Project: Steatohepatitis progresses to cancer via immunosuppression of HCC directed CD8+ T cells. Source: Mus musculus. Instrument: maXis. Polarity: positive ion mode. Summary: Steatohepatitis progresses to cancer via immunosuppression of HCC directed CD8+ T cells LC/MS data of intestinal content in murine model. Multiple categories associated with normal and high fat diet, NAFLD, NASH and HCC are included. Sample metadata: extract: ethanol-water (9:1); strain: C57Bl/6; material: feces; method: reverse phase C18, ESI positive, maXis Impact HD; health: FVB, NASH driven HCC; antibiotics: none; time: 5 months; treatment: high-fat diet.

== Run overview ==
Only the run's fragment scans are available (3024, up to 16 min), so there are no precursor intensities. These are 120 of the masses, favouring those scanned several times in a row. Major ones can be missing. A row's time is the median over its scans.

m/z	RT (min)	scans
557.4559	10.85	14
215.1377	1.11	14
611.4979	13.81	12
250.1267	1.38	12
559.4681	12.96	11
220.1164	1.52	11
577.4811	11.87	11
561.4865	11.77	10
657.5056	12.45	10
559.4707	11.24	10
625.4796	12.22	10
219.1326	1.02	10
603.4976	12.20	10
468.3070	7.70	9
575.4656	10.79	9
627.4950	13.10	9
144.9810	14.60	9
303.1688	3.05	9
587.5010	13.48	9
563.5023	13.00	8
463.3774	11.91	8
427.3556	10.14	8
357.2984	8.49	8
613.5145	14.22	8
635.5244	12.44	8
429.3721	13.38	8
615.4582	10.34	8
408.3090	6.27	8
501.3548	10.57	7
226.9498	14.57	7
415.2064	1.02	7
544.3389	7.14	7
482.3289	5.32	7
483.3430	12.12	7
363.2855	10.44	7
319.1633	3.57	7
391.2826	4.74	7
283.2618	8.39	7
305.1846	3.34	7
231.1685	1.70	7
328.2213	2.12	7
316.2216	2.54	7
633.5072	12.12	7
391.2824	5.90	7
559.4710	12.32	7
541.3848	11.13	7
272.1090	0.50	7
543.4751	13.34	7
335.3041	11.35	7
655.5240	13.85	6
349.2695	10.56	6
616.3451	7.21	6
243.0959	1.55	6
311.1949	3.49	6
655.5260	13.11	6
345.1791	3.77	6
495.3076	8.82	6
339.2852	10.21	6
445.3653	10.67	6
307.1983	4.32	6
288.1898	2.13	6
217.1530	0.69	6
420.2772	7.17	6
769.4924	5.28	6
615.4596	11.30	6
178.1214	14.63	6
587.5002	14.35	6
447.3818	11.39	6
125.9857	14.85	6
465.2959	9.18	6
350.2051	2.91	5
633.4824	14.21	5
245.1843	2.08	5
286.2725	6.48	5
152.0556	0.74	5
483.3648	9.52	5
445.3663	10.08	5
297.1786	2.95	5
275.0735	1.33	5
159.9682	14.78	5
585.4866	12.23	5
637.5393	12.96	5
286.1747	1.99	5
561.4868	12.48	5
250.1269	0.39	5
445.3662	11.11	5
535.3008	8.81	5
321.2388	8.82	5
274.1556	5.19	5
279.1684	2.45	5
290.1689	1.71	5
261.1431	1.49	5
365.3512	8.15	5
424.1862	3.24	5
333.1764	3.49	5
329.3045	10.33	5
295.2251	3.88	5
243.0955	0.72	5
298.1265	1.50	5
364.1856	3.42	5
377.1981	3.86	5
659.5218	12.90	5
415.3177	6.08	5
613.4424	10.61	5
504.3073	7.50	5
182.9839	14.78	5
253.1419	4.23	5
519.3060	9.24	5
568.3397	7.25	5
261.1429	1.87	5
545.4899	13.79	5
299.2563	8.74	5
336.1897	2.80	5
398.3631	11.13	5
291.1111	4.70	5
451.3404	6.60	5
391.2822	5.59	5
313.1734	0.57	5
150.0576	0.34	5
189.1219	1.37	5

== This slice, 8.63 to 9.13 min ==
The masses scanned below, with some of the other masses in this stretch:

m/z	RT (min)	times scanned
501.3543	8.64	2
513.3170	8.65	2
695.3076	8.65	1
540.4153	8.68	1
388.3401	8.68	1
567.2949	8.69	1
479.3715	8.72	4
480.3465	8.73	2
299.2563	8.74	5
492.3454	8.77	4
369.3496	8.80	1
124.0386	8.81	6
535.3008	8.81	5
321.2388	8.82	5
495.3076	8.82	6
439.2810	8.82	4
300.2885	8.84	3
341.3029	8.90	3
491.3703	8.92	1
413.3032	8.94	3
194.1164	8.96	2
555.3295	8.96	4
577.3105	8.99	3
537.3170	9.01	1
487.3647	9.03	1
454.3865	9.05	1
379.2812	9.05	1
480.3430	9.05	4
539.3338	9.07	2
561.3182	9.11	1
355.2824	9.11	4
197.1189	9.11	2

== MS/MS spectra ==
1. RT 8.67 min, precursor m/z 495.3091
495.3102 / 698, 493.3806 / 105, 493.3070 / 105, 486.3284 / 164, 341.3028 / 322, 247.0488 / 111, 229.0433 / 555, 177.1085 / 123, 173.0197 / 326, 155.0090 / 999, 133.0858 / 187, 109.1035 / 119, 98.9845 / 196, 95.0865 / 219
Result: Tentatively the lipid LPG 18:0 (C24H49O9P, [M+H-H2O]+). This scan alone may not settle the call.
Peak formulas, by exact mass: 95.0865 C7H11+; 98.9845 H4O4P+; 133.0858 C6H13O3+; 155.0090 C3H8O5P+; 173.0197 C3H10O6P+; 341.3028 C21H41O3+ loss of C3H7O5P; 495.3102 C24H48O8P+ precursor

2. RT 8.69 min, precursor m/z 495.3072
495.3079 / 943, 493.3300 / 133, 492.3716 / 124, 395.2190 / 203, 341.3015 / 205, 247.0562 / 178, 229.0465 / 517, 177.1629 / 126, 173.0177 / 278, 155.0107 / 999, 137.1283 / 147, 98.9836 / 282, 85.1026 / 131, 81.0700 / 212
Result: Tentatively the lipid LPG O-18:2 (C24H47O8P, [M+H]+).
Peak formulas, by exact mass: 81.0700 C6H9+; 98.9836 H4O4P+; 177.1629 C13H21+; 247.0562 C6H16O8P+; 341.3015 C21H41O3+ loss of C3H7O5P; 395.2190 C18H36O7P+ loss of C6H12O; 495.3079 C24H48O8P+ precursor

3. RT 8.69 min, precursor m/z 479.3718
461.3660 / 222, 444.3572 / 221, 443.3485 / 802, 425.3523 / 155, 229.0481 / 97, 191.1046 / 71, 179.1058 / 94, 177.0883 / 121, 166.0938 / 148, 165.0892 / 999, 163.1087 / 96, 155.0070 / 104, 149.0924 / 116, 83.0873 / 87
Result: C29H51O5+; most likely C29H50O5 as [M+H]+. No structure assigned.
Peak formulas, by exact mass: 165.0892 C10H13O2+; 179.1058 C11H15O2+; 191.1046 C12H15O2+; 443.3485 C29H47O3+ loss of 2 H2O
Ranked candidates for C29H50O5 [M+H]+: Cc1c(C)c2c(c(C)c1O)CCC(C)(CCCC(CO)CCCC(CO)CCCC(C)CO)O2: 0.20; CCC(O)C(O)CCC(C)(O)CCCC(C)CCCC1(C)CCc2c(C)c(O)c(C)c(C)c2O1: 0.06; not listed: 0.74

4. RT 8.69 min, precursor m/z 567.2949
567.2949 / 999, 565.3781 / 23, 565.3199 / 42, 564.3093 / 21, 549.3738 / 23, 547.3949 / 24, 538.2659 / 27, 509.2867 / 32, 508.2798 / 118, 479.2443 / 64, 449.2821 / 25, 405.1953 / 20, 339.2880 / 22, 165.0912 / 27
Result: No formula scored well. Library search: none.

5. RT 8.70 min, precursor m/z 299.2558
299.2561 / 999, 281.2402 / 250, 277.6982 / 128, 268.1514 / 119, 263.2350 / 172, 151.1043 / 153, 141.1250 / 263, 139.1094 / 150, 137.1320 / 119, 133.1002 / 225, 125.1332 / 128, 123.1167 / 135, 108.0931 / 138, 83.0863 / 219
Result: Ion formula C18H35O3+; adduct and structure open. This scan alone may not settle the call.

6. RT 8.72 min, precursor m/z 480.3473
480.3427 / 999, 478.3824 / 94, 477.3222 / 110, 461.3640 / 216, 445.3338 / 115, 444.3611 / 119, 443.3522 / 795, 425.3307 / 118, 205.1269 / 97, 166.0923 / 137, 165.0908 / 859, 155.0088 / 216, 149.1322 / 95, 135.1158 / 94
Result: Small ions: 149.1322 C11H17+. No formula scored well. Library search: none.

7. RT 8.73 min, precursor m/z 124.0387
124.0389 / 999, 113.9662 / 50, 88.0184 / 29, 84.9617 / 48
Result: Best ion formula, uncertain: C6H6NO2+.

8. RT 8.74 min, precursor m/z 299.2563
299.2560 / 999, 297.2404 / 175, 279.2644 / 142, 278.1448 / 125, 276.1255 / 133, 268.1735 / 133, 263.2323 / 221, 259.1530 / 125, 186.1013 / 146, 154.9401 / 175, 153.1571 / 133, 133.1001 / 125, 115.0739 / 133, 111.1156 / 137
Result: Ion formula C18H35O3+; adduct and structure open. This scan alone may not settle the call.

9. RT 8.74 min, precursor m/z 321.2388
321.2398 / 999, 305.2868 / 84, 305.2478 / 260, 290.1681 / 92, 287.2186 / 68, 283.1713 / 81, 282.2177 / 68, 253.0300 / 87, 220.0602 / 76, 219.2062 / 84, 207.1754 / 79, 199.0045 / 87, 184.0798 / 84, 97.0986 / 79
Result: Best ion formula, uncertain: C20H33O3+. This scan alone may not settle the call.

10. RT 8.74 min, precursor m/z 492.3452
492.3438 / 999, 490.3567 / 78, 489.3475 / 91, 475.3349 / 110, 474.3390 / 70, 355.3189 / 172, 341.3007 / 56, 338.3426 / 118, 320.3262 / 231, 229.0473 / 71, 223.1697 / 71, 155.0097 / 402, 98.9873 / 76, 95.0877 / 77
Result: C25H51NO6P+; most likely C25H50NO6P as [M+H]+. No structure assigned. Class: Glycerophospholipids. This scan alone may not settle the call.
Peak formulas, by exact mass: 155.0097 C3H8O5P+; 223.1697 C14H23O2+; 338.3426 C22H44NO+ loss of C3H7O5P; 341.3007 C21H41O3+ loss of C4H10NO3P; 355.3189 C22H43O3+ loss of C3H8NO3P; 492.3438 C25H51NO6P+ precursor

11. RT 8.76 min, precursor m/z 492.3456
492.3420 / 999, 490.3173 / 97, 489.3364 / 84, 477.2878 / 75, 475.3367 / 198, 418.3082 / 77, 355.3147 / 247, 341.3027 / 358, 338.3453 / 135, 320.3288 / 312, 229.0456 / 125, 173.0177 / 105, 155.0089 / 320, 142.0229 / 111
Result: Best ion formula, uncertain: C25H51NO6P+. This scan alone may not settle the call.

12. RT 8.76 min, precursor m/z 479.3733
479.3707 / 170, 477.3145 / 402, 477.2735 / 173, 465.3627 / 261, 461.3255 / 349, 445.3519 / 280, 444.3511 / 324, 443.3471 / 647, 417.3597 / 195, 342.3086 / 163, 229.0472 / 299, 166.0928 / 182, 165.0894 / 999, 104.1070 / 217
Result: Best ion formula, uncertain: C29H51O5+. This scan alone may not settle the call.

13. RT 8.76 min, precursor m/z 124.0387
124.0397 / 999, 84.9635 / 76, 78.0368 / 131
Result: Best ion formula, uncertain: C6H6NO2+. This scan alone may not settle the call.

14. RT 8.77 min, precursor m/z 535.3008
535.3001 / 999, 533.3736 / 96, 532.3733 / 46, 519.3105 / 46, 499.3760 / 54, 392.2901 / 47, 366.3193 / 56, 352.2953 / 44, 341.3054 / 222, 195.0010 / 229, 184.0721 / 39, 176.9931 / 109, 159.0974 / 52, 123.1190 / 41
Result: Best ion formula, uncertain: C24H49NaO9P+.
Peak formulas, by exact mass: 195.0010 C3H9NaO6P+; 341.3054 C21H41O3+ loss of C3H8NaO6P; 535.3001 C24H49NaO9P+ precursor

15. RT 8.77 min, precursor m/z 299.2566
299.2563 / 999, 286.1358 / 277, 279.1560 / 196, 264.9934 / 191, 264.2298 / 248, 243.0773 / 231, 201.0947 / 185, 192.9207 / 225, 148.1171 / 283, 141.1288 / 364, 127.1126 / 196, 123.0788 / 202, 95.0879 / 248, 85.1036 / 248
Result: Best ion formula, uncertain: C18H35O3+. Possibly formed in the source. Some main peaks are unassigned, so the spectrum may be mixed.

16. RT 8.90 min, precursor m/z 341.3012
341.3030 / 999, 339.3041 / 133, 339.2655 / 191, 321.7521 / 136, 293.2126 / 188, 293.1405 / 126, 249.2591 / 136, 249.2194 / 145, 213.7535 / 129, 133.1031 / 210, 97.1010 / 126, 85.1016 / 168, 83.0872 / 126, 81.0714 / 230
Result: Best ion formula, uncertain: C21H41O3+. This scan alone may not settle the call.

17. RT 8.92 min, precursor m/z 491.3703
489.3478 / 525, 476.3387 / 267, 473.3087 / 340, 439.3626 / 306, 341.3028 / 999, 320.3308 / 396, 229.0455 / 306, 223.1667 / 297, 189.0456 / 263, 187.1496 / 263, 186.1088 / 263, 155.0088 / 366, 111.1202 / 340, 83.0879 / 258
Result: Best ion formula, uncertain: C30H51O5+. Some main peaks are unassigned, so the spectrum may be mixed.

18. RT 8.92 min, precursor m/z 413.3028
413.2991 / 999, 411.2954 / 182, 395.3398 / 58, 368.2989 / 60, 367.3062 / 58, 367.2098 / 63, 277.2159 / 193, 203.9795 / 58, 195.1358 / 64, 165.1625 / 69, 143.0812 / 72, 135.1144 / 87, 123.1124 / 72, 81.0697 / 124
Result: Best ion formula, uncertain: C27H41O3+.

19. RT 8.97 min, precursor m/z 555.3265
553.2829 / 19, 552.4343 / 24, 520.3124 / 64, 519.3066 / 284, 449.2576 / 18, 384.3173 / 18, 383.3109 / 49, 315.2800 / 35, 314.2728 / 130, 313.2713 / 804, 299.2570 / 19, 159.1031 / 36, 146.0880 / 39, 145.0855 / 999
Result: C26H52O10P+; most likely C26H51O10P as [M+H]+. No structure assigned. Class: Glycerophospholipids.
Peak formulas, by exact mass: 145.0855 C7H13O3+; 313.2713 C19H37O3+; 383.3109 C23H43O4+ loss of C3H9O6P; 519.3066 C26H48O8P+ loss of 2 H2O

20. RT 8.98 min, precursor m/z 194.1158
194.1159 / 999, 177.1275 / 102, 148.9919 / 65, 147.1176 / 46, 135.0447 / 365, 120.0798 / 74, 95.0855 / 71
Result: Best ion formula, uncertain: C11H16NO2+.
Peak formulas, by exact mass: 95.0855 C7H11+ loss of C4H5NO2; 120.0798 C8H10N+ loss of C3H6O2; 135.0447 C8H7O2+ loss of C3H9N; 194.1159 C11H16NO2+ precursor

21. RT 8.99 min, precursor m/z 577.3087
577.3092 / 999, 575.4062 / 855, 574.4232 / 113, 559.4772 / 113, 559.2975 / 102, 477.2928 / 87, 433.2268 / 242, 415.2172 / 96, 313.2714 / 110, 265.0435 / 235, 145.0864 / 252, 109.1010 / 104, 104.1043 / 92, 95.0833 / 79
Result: Comes out with scan 19, and the two masses fit one molecule, C26H51O10P, as [M+H]+ there and [M+Na]+ here. So this ion is probably C26H51NaO10P+.
Peak formulas, by exact mass: 109.1010 C8H13+; 145.0864 C7H13O3+; 265.0435 C7H15NaO7P+; 313.2714 C19H37O3+; 415.2172 C19H37NaO6P+ loss of C7H14O4; 433.2268 C19H39NaO7P+ loss of C7H12O3; 559.2975 C26H49NaO9P+ loss of H2O; 577.3092 C26H51NaO10P+ precursor

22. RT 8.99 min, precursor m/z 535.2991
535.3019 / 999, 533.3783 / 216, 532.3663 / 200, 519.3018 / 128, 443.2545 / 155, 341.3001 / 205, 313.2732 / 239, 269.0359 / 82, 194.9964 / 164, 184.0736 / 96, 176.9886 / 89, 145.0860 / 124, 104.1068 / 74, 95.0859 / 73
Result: Small ions: 104.1068 C5H14NO+, 95.0859 C7H11+. Possible markers: 104.1068 (choline). No formula scored well. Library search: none.

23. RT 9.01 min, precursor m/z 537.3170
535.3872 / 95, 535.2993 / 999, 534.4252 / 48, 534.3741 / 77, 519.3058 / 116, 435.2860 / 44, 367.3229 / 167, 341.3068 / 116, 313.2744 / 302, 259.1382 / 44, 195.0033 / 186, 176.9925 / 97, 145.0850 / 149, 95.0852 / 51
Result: Losses from the precursor: H2O to 519.3058. Small ions: 95.0852 C7H11+. No formula scored well. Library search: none.

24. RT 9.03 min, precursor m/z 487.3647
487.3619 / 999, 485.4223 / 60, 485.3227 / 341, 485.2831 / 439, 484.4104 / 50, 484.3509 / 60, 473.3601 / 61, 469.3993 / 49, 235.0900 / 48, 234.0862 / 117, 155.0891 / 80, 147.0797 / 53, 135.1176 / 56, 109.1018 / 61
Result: Small ions: 135.1176 C10H15+, 109.1018 C8H13+. No formula scored well. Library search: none.

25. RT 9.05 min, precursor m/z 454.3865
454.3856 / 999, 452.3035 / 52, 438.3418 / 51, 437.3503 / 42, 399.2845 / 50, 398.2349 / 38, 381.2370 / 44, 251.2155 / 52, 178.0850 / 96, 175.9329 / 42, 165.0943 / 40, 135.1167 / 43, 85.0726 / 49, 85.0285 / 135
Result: Ion formula C27H52NO4+; adduct and structure open. This scan alone may not settle the call.

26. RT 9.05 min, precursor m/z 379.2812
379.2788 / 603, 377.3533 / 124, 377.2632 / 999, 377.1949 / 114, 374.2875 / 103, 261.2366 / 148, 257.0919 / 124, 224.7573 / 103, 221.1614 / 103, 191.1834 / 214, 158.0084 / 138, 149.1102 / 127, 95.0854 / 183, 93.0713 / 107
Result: Ion formula C23H39O4+; adduct and structure open. This scan alone may not settle the call. Some main peaks are unassigned, so the spectrum may be mixed.

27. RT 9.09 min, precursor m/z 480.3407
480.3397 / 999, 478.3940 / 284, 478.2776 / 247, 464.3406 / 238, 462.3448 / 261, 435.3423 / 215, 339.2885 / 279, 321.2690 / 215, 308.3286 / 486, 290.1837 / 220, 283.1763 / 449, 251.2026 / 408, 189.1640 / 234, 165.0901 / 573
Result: Best ion formula, uncertain: C24H51NO6P+. This scan alone may not settle the call.

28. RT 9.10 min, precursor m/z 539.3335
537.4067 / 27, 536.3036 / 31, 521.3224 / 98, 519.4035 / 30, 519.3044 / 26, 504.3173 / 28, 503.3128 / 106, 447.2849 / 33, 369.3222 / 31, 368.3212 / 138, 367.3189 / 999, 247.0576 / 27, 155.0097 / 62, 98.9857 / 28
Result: Tentatively the lipid LPG 20:1 (C26H51O9P, [M+H]+).
Peak formulas, by exact mass: 155.0097 C3H8O5P+; 367.3189 C23H43O3+ loss of C3H9O6P; 503.3128 C26H48O7P+ loss of 2 H2O; 521.3224 C26H50O8P+ loss of H2O

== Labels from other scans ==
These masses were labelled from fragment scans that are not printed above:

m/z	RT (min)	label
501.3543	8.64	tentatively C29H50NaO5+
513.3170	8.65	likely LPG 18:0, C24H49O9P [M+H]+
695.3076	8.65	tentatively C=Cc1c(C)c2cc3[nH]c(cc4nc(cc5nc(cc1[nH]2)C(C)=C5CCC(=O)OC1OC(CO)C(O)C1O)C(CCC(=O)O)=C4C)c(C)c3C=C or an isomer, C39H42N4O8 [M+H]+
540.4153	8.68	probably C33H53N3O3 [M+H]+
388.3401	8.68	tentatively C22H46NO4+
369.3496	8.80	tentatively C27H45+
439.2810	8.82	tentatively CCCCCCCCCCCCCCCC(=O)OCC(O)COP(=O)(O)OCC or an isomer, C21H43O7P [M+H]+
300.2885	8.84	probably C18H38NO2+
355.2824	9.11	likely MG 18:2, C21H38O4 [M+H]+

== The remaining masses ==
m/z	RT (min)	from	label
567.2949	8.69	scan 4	not assigned
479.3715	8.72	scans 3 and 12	probably C29H50O5 [M+H]+
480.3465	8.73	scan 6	not assigned
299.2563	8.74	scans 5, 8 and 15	probably C18H35O3+
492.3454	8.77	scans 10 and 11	probably C25H50NO6P [M+H]+
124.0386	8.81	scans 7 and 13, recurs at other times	tentatively C6H6NO2+ (perhaps background, or a peak's tail)
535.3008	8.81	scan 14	tentatively C24H49NaO9P+
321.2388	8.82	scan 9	tentatively C20H33O3+
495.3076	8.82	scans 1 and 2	tentatively LPG 18:0, C24H49O9P [M+H-H2O]+
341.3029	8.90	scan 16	tentatively C21H41O3+
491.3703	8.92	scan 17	tentatively C30H51O5+ (the spectrum may be mixed)
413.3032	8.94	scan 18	tentatively C27H41O3+
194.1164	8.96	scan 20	tentatively C11H16NO2+
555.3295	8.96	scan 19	probably C26H51O10P [M+H]+
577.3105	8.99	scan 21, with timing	probably [M+Na]+ of the molecule that gives 555.3295 (C26H51O10P)
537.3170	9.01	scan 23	not assigned
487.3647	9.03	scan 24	not assigned
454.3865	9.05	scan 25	probably C27H52NO4+
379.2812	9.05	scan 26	probably C23H39O4+ (the spectrum may be mixed)
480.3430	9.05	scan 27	tentatively C24H51NO6P+
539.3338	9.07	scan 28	tentatively LPG 20:1, C26H51O9P [M+H]+
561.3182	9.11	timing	probably [M+Na]+ of the molecule that gives 539.3338 (tentatively LPG 20:1)
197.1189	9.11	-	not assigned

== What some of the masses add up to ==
- At 8.96 min, 2 masses probably come from one molecule, C26H51O10P: 555.3295 [M+H]+ and 577.3105 [M+Na]+.
- At 9.07 min, 2 masses probably come from one molecule, tentatively LPG 20:1 (C26H51O9P): 539.3338 [M+H]+ and 561.3182 [M+Na]+.